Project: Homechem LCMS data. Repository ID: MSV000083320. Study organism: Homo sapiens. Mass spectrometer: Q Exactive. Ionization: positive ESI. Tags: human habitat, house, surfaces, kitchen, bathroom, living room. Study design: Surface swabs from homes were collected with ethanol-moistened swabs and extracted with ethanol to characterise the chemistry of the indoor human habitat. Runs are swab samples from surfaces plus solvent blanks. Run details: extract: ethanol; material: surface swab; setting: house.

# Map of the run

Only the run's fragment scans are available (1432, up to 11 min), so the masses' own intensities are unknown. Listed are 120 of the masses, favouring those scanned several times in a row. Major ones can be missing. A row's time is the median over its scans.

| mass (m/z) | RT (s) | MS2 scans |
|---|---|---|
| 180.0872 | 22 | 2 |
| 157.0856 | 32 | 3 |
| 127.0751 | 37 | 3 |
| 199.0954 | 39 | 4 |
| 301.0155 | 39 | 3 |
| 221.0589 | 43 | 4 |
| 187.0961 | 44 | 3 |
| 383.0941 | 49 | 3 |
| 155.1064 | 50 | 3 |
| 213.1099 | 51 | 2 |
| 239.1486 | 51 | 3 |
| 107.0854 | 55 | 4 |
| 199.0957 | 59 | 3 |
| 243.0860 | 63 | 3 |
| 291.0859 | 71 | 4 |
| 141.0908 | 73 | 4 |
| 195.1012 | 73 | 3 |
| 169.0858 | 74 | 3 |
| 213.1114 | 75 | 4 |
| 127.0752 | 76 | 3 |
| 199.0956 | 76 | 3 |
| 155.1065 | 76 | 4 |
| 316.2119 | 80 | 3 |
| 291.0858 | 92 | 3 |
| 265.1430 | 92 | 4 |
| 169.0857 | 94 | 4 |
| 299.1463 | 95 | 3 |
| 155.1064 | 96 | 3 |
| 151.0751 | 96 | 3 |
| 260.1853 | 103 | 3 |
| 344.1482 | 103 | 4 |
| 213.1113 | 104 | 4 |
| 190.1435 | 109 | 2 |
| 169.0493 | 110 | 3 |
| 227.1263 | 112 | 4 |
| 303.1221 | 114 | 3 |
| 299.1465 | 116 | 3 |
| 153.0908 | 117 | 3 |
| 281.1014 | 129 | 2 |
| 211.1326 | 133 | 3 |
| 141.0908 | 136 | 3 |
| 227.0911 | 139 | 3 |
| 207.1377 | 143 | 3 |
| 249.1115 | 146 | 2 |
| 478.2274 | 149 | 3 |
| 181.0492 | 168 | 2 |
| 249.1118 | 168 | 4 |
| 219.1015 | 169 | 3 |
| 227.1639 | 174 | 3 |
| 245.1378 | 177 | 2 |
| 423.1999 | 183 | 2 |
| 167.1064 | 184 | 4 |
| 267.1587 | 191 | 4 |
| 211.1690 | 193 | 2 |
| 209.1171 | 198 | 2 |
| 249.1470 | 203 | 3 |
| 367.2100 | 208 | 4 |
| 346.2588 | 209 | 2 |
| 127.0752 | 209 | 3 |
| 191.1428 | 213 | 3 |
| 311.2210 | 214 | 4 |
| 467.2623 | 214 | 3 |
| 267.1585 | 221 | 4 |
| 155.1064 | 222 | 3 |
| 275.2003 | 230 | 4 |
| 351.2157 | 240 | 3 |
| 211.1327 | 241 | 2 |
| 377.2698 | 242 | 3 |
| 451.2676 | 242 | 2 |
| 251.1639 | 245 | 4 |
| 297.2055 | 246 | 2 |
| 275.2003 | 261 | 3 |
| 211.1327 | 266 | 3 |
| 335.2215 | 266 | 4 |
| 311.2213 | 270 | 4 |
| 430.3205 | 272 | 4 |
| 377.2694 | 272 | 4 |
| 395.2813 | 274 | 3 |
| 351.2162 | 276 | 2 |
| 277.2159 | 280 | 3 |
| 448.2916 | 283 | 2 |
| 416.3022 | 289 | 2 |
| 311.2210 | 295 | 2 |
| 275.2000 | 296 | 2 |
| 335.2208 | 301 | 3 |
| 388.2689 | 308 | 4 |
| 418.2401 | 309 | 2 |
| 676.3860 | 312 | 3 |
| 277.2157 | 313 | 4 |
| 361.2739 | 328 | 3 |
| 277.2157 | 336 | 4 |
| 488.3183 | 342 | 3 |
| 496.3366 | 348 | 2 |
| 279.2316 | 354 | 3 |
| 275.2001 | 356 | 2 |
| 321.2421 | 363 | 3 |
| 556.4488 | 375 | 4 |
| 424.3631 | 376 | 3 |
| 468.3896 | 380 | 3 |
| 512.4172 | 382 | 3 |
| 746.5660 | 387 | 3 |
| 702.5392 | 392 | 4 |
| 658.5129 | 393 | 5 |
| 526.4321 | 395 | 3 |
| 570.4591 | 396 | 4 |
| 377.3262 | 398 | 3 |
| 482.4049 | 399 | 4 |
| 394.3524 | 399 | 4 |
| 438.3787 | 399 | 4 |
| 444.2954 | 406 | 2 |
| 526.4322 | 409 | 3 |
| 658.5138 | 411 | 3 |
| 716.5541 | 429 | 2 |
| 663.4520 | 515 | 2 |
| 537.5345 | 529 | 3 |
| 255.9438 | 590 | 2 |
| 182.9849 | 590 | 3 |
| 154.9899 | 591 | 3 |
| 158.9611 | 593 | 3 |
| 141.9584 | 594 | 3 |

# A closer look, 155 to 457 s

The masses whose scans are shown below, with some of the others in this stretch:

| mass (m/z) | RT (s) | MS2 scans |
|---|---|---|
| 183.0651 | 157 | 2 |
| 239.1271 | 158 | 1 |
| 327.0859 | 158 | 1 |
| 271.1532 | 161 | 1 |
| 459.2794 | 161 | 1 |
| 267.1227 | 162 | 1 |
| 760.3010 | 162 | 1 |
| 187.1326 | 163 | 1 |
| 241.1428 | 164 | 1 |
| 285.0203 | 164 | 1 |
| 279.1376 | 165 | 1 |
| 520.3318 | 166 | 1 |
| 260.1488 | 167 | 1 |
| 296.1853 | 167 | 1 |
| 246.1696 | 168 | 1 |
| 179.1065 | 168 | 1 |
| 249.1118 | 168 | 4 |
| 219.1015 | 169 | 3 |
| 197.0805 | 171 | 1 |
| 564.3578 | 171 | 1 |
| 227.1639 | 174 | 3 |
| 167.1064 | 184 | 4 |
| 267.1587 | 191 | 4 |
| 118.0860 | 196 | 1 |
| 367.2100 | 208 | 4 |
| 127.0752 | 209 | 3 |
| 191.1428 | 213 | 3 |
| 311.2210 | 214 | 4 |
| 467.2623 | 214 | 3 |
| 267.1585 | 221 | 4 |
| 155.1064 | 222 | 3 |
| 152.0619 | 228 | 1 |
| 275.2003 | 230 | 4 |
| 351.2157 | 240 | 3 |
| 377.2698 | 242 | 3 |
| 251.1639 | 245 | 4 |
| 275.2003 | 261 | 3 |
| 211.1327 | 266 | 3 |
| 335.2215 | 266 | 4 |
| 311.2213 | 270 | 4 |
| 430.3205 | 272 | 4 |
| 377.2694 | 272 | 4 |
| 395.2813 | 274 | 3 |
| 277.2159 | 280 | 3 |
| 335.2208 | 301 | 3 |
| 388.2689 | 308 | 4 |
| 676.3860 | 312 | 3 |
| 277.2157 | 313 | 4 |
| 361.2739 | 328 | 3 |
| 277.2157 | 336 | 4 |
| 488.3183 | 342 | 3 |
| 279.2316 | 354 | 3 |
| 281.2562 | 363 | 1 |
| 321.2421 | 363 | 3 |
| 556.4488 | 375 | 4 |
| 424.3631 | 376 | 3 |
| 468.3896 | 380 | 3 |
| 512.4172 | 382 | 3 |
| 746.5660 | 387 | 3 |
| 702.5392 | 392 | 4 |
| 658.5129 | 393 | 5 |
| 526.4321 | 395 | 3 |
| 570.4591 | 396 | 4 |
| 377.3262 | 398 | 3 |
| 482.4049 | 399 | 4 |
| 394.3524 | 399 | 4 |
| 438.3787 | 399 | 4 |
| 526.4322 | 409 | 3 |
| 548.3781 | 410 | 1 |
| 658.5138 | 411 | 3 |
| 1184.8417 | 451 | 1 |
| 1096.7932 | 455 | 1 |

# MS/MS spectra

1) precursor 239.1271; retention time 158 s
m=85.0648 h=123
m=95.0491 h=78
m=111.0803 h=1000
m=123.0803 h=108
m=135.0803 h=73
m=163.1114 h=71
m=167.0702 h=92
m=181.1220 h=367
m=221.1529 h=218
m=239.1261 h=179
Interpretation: Tentative composition C13H19O4+. May be an in-source fragment.
Peaks:
m/z 85.0648 C5H9O+
m/z 95.0491 C6H7O+
m/z 111.0803 C7H11O+
m/z 123.0803 C8H11O+
m/z 135.0803 C9H11O+
m/z 163.1114 C11H15O+
m/z 167.0702 C9H11O3+
m/z 181.1220 C11H17O2+
m/z 239.1261 C13H19O4+ (precursor)

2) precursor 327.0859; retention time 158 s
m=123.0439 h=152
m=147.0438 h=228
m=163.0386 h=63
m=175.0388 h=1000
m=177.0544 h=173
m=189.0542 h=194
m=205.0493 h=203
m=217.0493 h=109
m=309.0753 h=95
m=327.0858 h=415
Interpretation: The ion is C18H15O6+. Class: Flavonoids.
Peaks:
m/z 123.0439 C7H7O2+
m/z 147.0438 C9H7O2+
m/z 163.0386 C9H7O3+
m/z 175.0388 C10H7O3+
m/z 177.0544 C10H9O3+
m/z 189.0542 C11H9O3+
m/z 205.0493 C11H9O4+
m/z 217.0493 C12H9O4+
m/z 309.0753 C18H13O5+
m/z 327.0858 C18H15O6+ (precursor)

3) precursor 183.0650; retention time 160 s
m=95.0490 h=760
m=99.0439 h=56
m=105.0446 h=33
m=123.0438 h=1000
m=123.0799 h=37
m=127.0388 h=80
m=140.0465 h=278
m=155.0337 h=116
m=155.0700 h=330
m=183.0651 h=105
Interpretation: C9H11O4+; most likely C9H10O4 as [M+H]+. No structure assigned.
Chance of each structure for C9H10O4 [M+H]+:
Syringaldehyde, COc1cc(C=O)cc(OC)c1O, p=28%
5-hydroxy-2,4-dimethoxybenzaldehyde, COc1cc(OC)c(C=O)cc1O, p=3%
4-hydroxy-2,5-dimethoxybenzaldehyde, COc1cc(C=O)c(OC)cc1O, p=3%
other, p=66%
Peaks:
m/z 95.0490 C6H7O+
m/z 99.0439 C5H7O2+
m/z 123.0438 C7H7O2+
m/z 127.0388 C6H7O3+
m/z 140.0465 C7H8O3+•
m/z 155.0337 C7H7O4+
m/z 155.0700 C8H11O3+
m/z 183.0651 C9H11O4+ (precursor)

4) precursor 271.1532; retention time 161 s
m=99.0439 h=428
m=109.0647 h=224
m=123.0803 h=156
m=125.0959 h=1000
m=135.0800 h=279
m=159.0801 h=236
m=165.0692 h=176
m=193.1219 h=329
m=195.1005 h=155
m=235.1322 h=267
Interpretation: The ion is C14H23O5+.
Peaks:
m/z 99.0439 C5H7O2+
m/z 109.0647 C7H9O+
m/z 123.0803 C8H11O+
m/z 125.0959 C8H13O+
m/z 135.0800 C9H11O+
m/z 159.0801 C11H11O+
m/z 193.1219 C12H17O2+
m/z 195.1005 C11H15O3+
m/z 235.1322 C14H19O3+

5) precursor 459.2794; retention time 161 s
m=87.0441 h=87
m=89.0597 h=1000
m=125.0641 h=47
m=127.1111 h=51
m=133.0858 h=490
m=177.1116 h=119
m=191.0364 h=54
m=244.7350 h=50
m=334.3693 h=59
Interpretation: Best structure, with high confidence: decaethylene glycol, OCCOCCOCCOCCOCCOCCOCCOCCOCCOCCO (C20H42O11, [M+H]+). Class: Organooxygen compounds.
Chance of each structure for C20H42O11 [M+H]+:
decaethylene glycol, OCCOCCOCCOCCOCCOCCOCCOCCOCCOCCO, p=90%
other, p=10%
Peaks:
m/z 87.0441 C4H7O2+
m/z 89.0597 C4H9O2+ (piece *CCOCCO)
m/z 127.1111 C8H15O+
m/z 133.0858 C6H13O3+ (piece *CCOCCOCCO)
m/z 177.1116 C8H17O4+ (piece *CCOCCOCCOCCO)

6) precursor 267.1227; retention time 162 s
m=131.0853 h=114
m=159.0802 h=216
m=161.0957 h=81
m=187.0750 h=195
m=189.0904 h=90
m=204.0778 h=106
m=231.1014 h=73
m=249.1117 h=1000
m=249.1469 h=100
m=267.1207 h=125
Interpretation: C14H19O5+; most likely C14H18O5 as [M+H]+. No structure assigned.
Peaks:
m/z 131.0853 C10H11+
m/z 159.0802 C11H11O+
m/z 161.0957 C11H13O+
m/z 187.0750 C12H11O2+
m/z 189.0904 C12H13O2+
m/z 204.0778 C12H12O3+•
m/z 231.1014 C14H15O3+
m/z 249.1117 C14H17O4+
m/z 267.1207 C14H19O5+ (precursor)

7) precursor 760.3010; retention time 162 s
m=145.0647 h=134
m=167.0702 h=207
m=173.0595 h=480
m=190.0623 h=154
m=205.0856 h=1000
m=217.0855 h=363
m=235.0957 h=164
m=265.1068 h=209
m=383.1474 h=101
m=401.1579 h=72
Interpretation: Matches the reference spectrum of Eleutheroside E. Formula C34H46O18, ion [M+NH4]+, structure OC1C(Oc2c(OC)cc(C3OCC4C(c5cc(OC)c(OC6OC(CO)C(O)C(O)C6O)c(OC)c5)OCC34)cc2OC)OC(CO)C(O)C1O. A positional isomer or stereoisomer could give the same spectrum. (Lignan glycosides).
Peaks:
m/z 167.0702 C9H11O3+
m/z 173.0595 C11H9O2+
m/z 190.0623 C11H10O3+•
m/z 205.0856 C12H13O3+
m/z 217.0855 C13H13O3+
m/z 235.0957 C13H15O4+
m/z 265.1068 C14H17O5+
m/z 383.1474 C22H23O6+
m/z 401.1579 C22H25O7+

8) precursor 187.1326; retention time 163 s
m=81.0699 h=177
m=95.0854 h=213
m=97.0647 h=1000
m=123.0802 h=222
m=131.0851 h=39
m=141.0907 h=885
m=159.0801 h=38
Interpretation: The ion is C10H19O3+.
Peaks:
m/z 81.0699 C6H9+
m/z 95.0854 C7H11+
m/z 97.0647 C6H9O+
m/z 123.0802 C8H11O+
m/z 141.0907 C8H13O2+

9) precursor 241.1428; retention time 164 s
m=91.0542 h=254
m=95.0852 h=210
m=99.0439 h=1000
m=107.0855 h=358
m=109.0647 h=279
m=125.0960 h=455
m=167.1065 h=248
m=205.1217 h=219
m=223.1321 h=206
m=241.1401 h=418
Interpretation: C13H21O4+; most likely C13H20O4 as [M+H]+. No structure assigned.
Peaks:
m/z 91.0542 C7H7+
m/z 95.0852 C7H11+
m/z 99.0439 C5H7O2+
m/z 107.0855 C8H11+
m/z 109.0647 C7H9O+
m/z 125.0960 C8H13O+
m/z 167.1065 C10H15O2+
m/z 205.1217 C13H17O2+
m/z 223.1321 C13H19O3+

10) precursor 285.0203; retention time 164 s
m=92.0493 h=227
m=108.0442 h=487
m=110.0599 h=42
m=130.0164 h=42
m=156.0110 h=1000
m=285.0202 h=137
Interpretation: Sulfachloropyridazine, C10H9ClN4O2S, [M+H]+, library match (level 2). SMILES Nc1ccc(S(=O)(=O)Nc2ccc(Cl)nn2)cc1.
Peaks:
m/z 92.0493 C6H6N+ (piece *c1ccc(N)cc1)
m/z 108.0442 C6H6NO+
m/z 110.0599 C6H8NO+
m/z 130.0164 C4H5ClN3+ (piece *Nc1ccc(Cl)nn1)
m/z 156.0110 C6H6NO2S+ (piece *S(=O)(=O)c1ccc(N)cc1)
m/z 285.0202 C10H10ClN4O2S+ (precursor)

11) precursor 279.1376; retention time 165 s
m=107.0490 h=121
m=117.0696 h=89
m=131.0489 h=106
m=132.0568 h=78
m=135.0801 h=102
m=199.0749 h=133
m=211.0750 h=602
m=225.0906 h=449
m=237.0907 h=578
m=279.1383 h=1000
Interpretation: The ion is C19H19O2+.
Peaks:
m/z 107.0490 C7H7O+
m/z 117.0696 C9H9+
m/z 131.0489 C9H7O+
m/z 132.0568 C9H8O+•
m/z 135.0801 C9H11O+
m/z 199.0749 C13H11O2+
m/z 211.0750 C14H11O2+
m/z 225.0906 C15H13O2+
m/z 237.0907 C16H13O2+
m/z 279.1383 C19H19O2+ (precursor)

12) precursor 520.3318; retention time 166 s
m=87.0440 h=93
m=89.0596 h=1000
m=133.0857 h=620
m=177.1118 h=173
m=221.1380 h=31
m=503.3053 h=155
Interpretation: undecaethylene glycol, C22H46O12, [M+NH4]+, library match (level 2). SMILES O(CCOCCOCCOCCOCCO)CCOCCOCCOCCOCCOCCO. (Organooxygen compounds).
Peaks:
m/z 87.0440 C4H7O2+
m/z 89.0596 C4H9O2+ (piece *CCOCCO)
m/z 133.0857 C6H13O3+ (piece *CCOCCOCCO)
m/z 177.1118 C8H17O4+ (piece *CCOCCOCCOCCO)
m/z 221.1380 C10H21O5+ (piece *CCOCCOCCOCCOCCO)
m/z 503.3053 C22H47O12+

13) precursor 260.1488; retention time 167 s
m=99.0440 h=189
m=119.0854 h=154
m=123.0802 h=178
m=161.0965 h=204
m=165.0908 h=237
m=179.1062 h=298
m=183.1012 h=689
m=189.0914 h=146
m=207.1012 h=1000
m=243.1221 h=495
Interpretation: C12H22NO5+; most likely C12H18O5 as [M+NH4]+. No structure assigned.
Chance of each structure for C12H18O5 [M+NH4]+:
O=C(O)CC1CCC2OC3CC2(CCC3O)O1, p=9%
8-hydroxy-2,7-dimethyldeca-2,4-dienedioic acid, CC(=CC=CCC(C)C(O)CC(=O)O)C(=O)O, p=4%
other, p=87%
Peaks:
m/z 99.0440 C5H7O2+
m/z 119.0854 C9H11+
m/z 123.0802 C8H11O+
m/z 161.0965 C11H13O+
m/z 165.0908 C10H13O2+
m/z 179.1062 C11H15O2+
m/z 183.1012 C10H15O3+
m/z 189.0914 C12H13O2+
m/z 207.1012 C12H15O3+
m/z 243.1221 C12H19O5+

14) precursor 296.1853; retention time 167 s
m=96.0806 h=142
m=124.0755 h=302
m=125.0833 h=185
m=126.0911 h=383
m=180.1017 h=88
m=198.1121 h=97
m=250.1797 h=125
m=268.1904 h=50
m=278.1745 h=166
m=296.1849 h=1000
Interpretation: The ion is C16H26NO4+.
Peaks:
m/z 96.0806 C6H10N+
m/z 124.0755 C7H10NO+
m/z 126.0911 C7H12NO+
m/z 180.1017 C10H14NO2+
m/z 198.1121 C10H16NO3+
m/z 250.1797 C15H24NO2+
m/z 268.1904 C15H26NO3+
m/z 278.1745 C16H24NO3+
m/z 296.1849 C16H26NO4+ (precursor)

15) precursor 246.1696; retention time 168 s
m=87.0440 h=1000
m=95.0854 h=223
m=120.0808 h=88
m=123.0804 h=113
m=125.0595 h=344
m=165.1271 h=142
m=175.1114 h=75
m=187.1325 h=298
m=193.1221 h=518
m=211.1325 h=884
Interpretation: The ion is C12H24NO4+.
Peaks:
m/z 87.0440 C4H7O2+
m/z 95.0854 C7H11+
m/z 123.0804 C8H11O+
m/z 125.0595 C7H9O2+
m/z 165.1271 C11H17O+
m/z 175.1114 C12H15O+
m/z 187.1325 C10H19O3+
m/z 193.1221 C12H17O2+
m/z 211.1325 C12H19O3+

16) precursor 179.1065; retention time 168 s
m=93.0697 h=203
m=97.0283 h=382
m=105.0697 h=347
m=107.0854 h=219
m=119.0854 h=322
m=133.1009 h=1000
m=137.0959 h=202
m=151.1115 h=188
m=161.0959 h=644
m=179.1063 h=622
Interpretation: The ion is C11H15O2+.
Peaks:
m/z 93.0697 C7H9+
m/z 97.0283 C5H5O2+
m/z 105.0697 C8H9+
m/z 107.0854 C8H11+
m/z 119.0854 C9H11+
m/z 133.1009 C10H13+
m/z 137.0959 C9H13O+
m/z 151.1115 C10H15O+
m/z 161.0959 C11H13O+
m/z 179.1063 C11H15O2+ (precursor)

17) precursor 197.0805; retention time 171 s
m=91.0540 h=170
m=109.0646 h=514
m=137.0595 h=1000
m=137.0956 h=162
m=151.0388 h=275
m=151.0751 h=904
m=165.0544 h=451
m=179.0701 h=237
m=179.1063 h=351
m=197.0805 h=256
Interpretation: The ion is C10H13O4+.
Peaks:
m/z 91.0540 C7H7+
m/z 109.0646 C7H9O+
m/z 137.0595 C8H9O2+
m/z 151.0388 C8H7O3+
m/z 151.0751 C9H11O2+
m/z 165.0544 C9H9O3+
m/z 179.0701 C10H11O3+
m/z 197.0805 C10H13O4+ (precursor)

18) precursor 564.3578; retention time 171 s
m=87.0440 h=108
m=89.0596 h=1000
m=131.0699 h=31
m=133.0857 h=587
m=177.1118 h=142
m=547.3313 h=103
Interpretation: Level 2: dodecaethylene glycol | C24H50O13 | [M+NH4]+ | OCCOCCOCCOCCOCCOCCOCCOCCOCCOCCOCCOCCO. Class: Organic oxygen compounds > Organooxygen compounds.
Peaks:
m/z 87.0440 C4H7O2+
m/z 89.0596 C4H9O2+ (piece *CCOCCO)
m/z 131.0699 C6H11O3+
m/z 133.0857 C6H13O3+ (piece *CCOCCOCCO)
m/z 177.1118 C8H17O4+ (piece *CCOCCOCCOCCO)
m/z 547.3313 C24H51O13+

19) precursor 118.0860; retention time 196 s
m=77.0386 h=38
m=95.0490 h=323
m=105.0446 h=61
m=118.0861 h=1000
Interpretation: Tentative composition C5H12NO2+.

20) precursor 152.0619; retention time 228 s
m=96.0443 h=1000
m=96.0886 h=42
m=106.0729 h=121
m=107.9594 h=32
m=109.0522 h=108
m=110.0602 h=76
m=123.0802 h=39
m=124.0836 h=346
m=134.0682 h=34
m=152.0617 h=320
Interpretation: Formula: undetermined. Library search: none.

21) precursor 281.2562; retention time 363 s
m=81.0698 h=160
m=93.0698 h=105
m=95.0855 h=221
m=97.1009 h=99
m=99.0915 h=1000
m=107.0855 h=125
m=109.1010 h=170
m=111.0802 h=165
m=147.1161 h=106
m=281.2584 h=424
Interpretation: Fragments with one fitting formula: 81.0698 C6H9+. Formula: undetermined. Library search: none.

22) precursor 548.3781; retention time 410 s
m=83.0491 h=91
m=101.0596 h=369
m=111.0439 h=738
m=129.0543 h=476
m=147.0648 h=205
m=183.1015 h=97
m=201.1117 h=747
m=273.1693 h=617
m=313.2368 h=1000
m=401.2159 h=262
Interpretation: C28H54NO9+; most likely C28H50O9 as [M+NH4]+. No structure assigned.
Peaks:
m/z 83.0491 C5H7O+
m/z 101.0596 C5H9O2+
m/z 111.0439 C6H7O2+
m/z 129.0543 C6H9O3+
m/z 147.0648 C6H11O4+
m/z 183.1015 C10H15O3+
m/z 201.1117 C10H17O4+
m/z 273.1693 C14H25O5+
m/z 313.2368 C18H33O4+

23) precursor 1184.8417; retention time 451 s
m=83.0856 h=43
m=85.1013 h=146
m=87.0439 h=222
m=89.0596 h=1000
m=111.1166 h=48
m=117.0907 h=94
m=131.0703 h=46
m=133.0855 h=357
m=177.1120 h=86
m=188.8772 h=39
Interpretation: C58H122NO22+; most likely C58H118O22 as [M+NH4]+. No structure assigned.
Chance of each structure for C58H118O22 [M+NH4]+:
CCCCCCCCCCCCCCCCOCCOCCOCCOCCOCCOCCOCCOCCOCCOCCOCCOCCOCCOCCOCCOCCOCCOCCOCCOCCOCCO, p=21%
other, p=79%
Peaks:
m/z 83.0856 C6H11+
m/z 85.1013 C6H13+
m/z 87.0439 C4H7O2+
m/z 89.0596 C4H9O2+
m/z 111.1166 C8H15+
m/z 117.0907 C6H13O2+
m/z 131.0703 C6H11O3+
m/z 133.0855 C6H13O3+
m/z 177.1120 C8H17O4+

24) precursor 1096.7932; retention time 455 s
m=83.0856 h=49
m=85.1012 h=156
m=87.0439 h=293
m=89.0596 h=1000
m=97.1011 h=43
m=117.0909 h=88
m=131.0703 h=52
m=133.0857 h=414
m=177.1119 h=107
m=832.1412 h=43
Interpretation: Tentatively CCCCCCCCCCCCCCCCOCCOCCOCCOCCOCCOCCOCCOCCOCCOCCOCCOCCOCCOCCOCCOCCOCCOCCOCCO or a related isomer (C54H110O20, [M+NH4]+).
Chance of each structure for C54H110O20 [M+NH4]+:
CCCCCCCCCCCCCCCCOCCOCCOCCOCCOCCOCCOCCOCCOCCOCCOCCOCCOCCOCCOCCOCCOCCOCCOCCO, p=36%
other, p=64%
Peaks:
m/z 83.0856 C6H11+
m/z 85.1012 C6H13+
m/z 87.0439 C4H7O2+
m/z 89.0596 C4H9O2+
m/z 97.1011 C7H13+
m/z 117.0909 C6H13O2+
m/z 131.0703 C6H11O3+
m/z 133.0857 C6H13O3+
m/z 177.1119 C8H17O4+

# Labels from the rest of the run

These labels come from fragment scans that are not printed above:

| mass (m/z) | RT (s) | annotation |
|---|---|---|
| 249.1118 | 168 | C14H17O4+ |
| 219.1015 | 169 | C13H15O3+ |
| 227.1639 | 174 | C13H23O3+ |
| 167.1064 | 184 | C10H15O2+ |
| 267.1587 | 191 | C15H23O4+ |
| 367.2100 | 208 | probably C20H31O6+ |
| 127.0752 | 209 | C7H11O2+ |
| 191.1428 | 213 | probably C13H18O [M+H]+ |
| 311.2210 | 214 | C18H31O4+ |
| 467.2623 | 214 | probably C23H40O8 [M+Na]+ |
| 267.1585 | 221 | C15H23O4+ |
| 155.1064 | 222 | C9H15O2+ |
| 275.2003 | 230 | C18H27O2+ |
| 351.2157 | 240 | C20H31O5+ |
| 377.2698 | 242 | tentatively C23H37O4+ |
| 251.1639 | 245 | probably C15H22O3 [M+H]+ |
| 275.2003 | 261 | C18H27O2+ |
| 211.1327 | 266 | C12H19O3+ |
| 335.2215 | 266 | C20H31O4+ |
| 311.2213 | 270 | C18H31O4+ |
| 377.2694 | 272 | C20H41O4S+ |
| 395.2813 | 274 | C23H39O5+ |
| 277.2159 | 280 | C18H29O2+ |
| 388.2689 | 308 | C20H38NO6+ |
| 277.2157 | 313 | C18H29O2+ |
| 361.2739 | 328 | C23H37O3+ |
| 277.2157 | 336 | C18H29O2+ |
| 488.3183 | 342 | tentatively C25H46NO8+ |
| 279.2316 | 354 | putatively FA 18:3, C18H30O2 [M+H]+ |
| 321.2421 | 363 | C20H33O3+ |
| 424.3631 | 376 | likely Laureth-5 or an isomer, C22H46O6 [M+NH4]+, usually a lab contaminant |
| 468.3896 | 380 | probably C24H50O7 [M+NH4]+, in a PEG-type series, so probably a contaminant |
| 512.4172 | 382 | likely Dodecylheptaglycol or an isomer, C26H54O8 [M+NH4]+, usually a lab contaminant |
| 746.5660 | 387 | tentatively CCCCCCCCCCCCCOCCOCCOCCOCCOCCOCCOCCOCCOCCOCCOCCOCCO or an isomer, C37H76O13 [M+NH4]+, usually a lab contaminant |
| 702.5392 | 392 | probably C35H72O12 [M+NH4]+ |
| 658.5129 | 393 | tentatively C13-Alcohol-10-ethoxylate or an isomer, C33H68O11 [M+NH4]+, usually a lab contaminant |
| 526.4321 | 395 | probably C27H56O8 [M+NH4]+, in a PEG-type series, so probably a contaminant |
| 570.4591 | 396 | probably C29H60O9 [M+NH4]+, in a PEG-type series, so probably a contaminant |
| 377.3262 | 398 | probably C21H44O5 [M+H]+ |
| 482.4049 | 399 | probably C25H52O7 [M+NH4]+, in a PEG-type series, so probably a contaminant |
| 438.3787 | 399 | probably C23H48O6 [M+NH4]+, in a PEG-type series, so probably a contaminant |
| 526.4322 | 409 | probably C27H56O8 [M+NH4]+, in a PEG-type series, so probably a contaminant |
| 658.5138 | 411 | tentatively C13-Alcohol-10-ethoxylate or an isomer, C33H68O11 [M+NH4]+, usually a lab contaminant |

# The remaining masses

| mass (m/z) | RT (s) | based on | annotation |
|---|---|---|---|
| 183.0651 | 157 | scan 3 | probably C9H10O4 [M+H]+ |
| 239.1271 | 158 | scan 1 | tentatively C13H19O4+ |
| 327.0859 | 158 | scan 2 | C18H15O6+ |
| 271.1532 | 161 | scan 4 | C14H23O5+ |
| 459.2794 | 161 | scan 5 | decaethylene glycol, C20H42O11 [M+H]+, usually a lab contaminant |
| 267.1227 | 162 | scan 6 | probably C14H18O5 [M+H]+ |
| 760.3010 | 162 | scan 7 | putatively Eleutheroside E or an isomer, C34H46O18 [M+NH4]+ |
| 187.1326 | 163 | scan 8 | C10H19O3+ |
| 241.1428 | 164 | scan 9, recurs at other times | probably C13H20O4 [M+H]+ (perhaps background, or a peak's tail) |
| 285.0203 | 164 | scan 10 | putatively Sulfachloropyridazine, C10H9ClN4O2S [M+H]+, often an added standard |
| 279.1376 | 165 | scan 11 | C19H19O2+ |
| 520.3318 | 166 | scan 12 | putatively undecaethylene glycol, C22H46O12 [M+NH4]+, usually a lab contaminant |
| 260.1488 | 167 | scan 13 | probably C12H18O5 [M+NH4]+ |
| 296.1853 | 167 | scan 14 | C16H26NO4+ |
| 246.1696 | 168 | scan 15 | C12H24NO4+ |
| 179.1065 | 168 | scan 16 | C11H15O2+ |
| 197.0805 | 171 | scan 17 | C10H13O4+ |
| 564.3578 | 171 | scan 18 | putatively dodecaethylene glycol, C24H50O13 [M+NH4]+, usually a lab contaminant |
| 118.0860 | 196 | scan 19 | tentatively C5H12NO2+ |
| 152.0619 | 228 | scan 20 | no label |
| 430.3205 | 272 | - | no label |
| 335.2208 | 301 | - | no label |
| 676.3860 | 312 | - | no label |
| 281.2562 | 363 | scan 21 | no label |
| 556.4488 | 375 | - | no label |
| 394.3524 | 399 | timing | probably [M+NH4]+ of the molecule that gives 377.3262 (C21H44O5) |
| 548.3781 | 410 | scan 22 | probably C28H50O9 [M+NH4]+ |
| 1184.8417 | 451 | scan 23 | probably C58H118O22 [M+NH4]+ |
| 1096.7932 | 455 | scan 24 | tentatively CCCCCCCCCCCCCCCCOCCOCCOCCOCCOCCOCCOCCOCCOCCOCCOCCOCCOCCOCCOCCOCCOCCOCCOCCO or an isomer, C54H110O20 [M+NH4]+, usually a lab contaminant |

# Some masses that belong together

- At 398 s, 2 masses probably come from one molecule, C21H44O5: 377.3262 [M+H]+ and 394.3524 [M+NH4]+.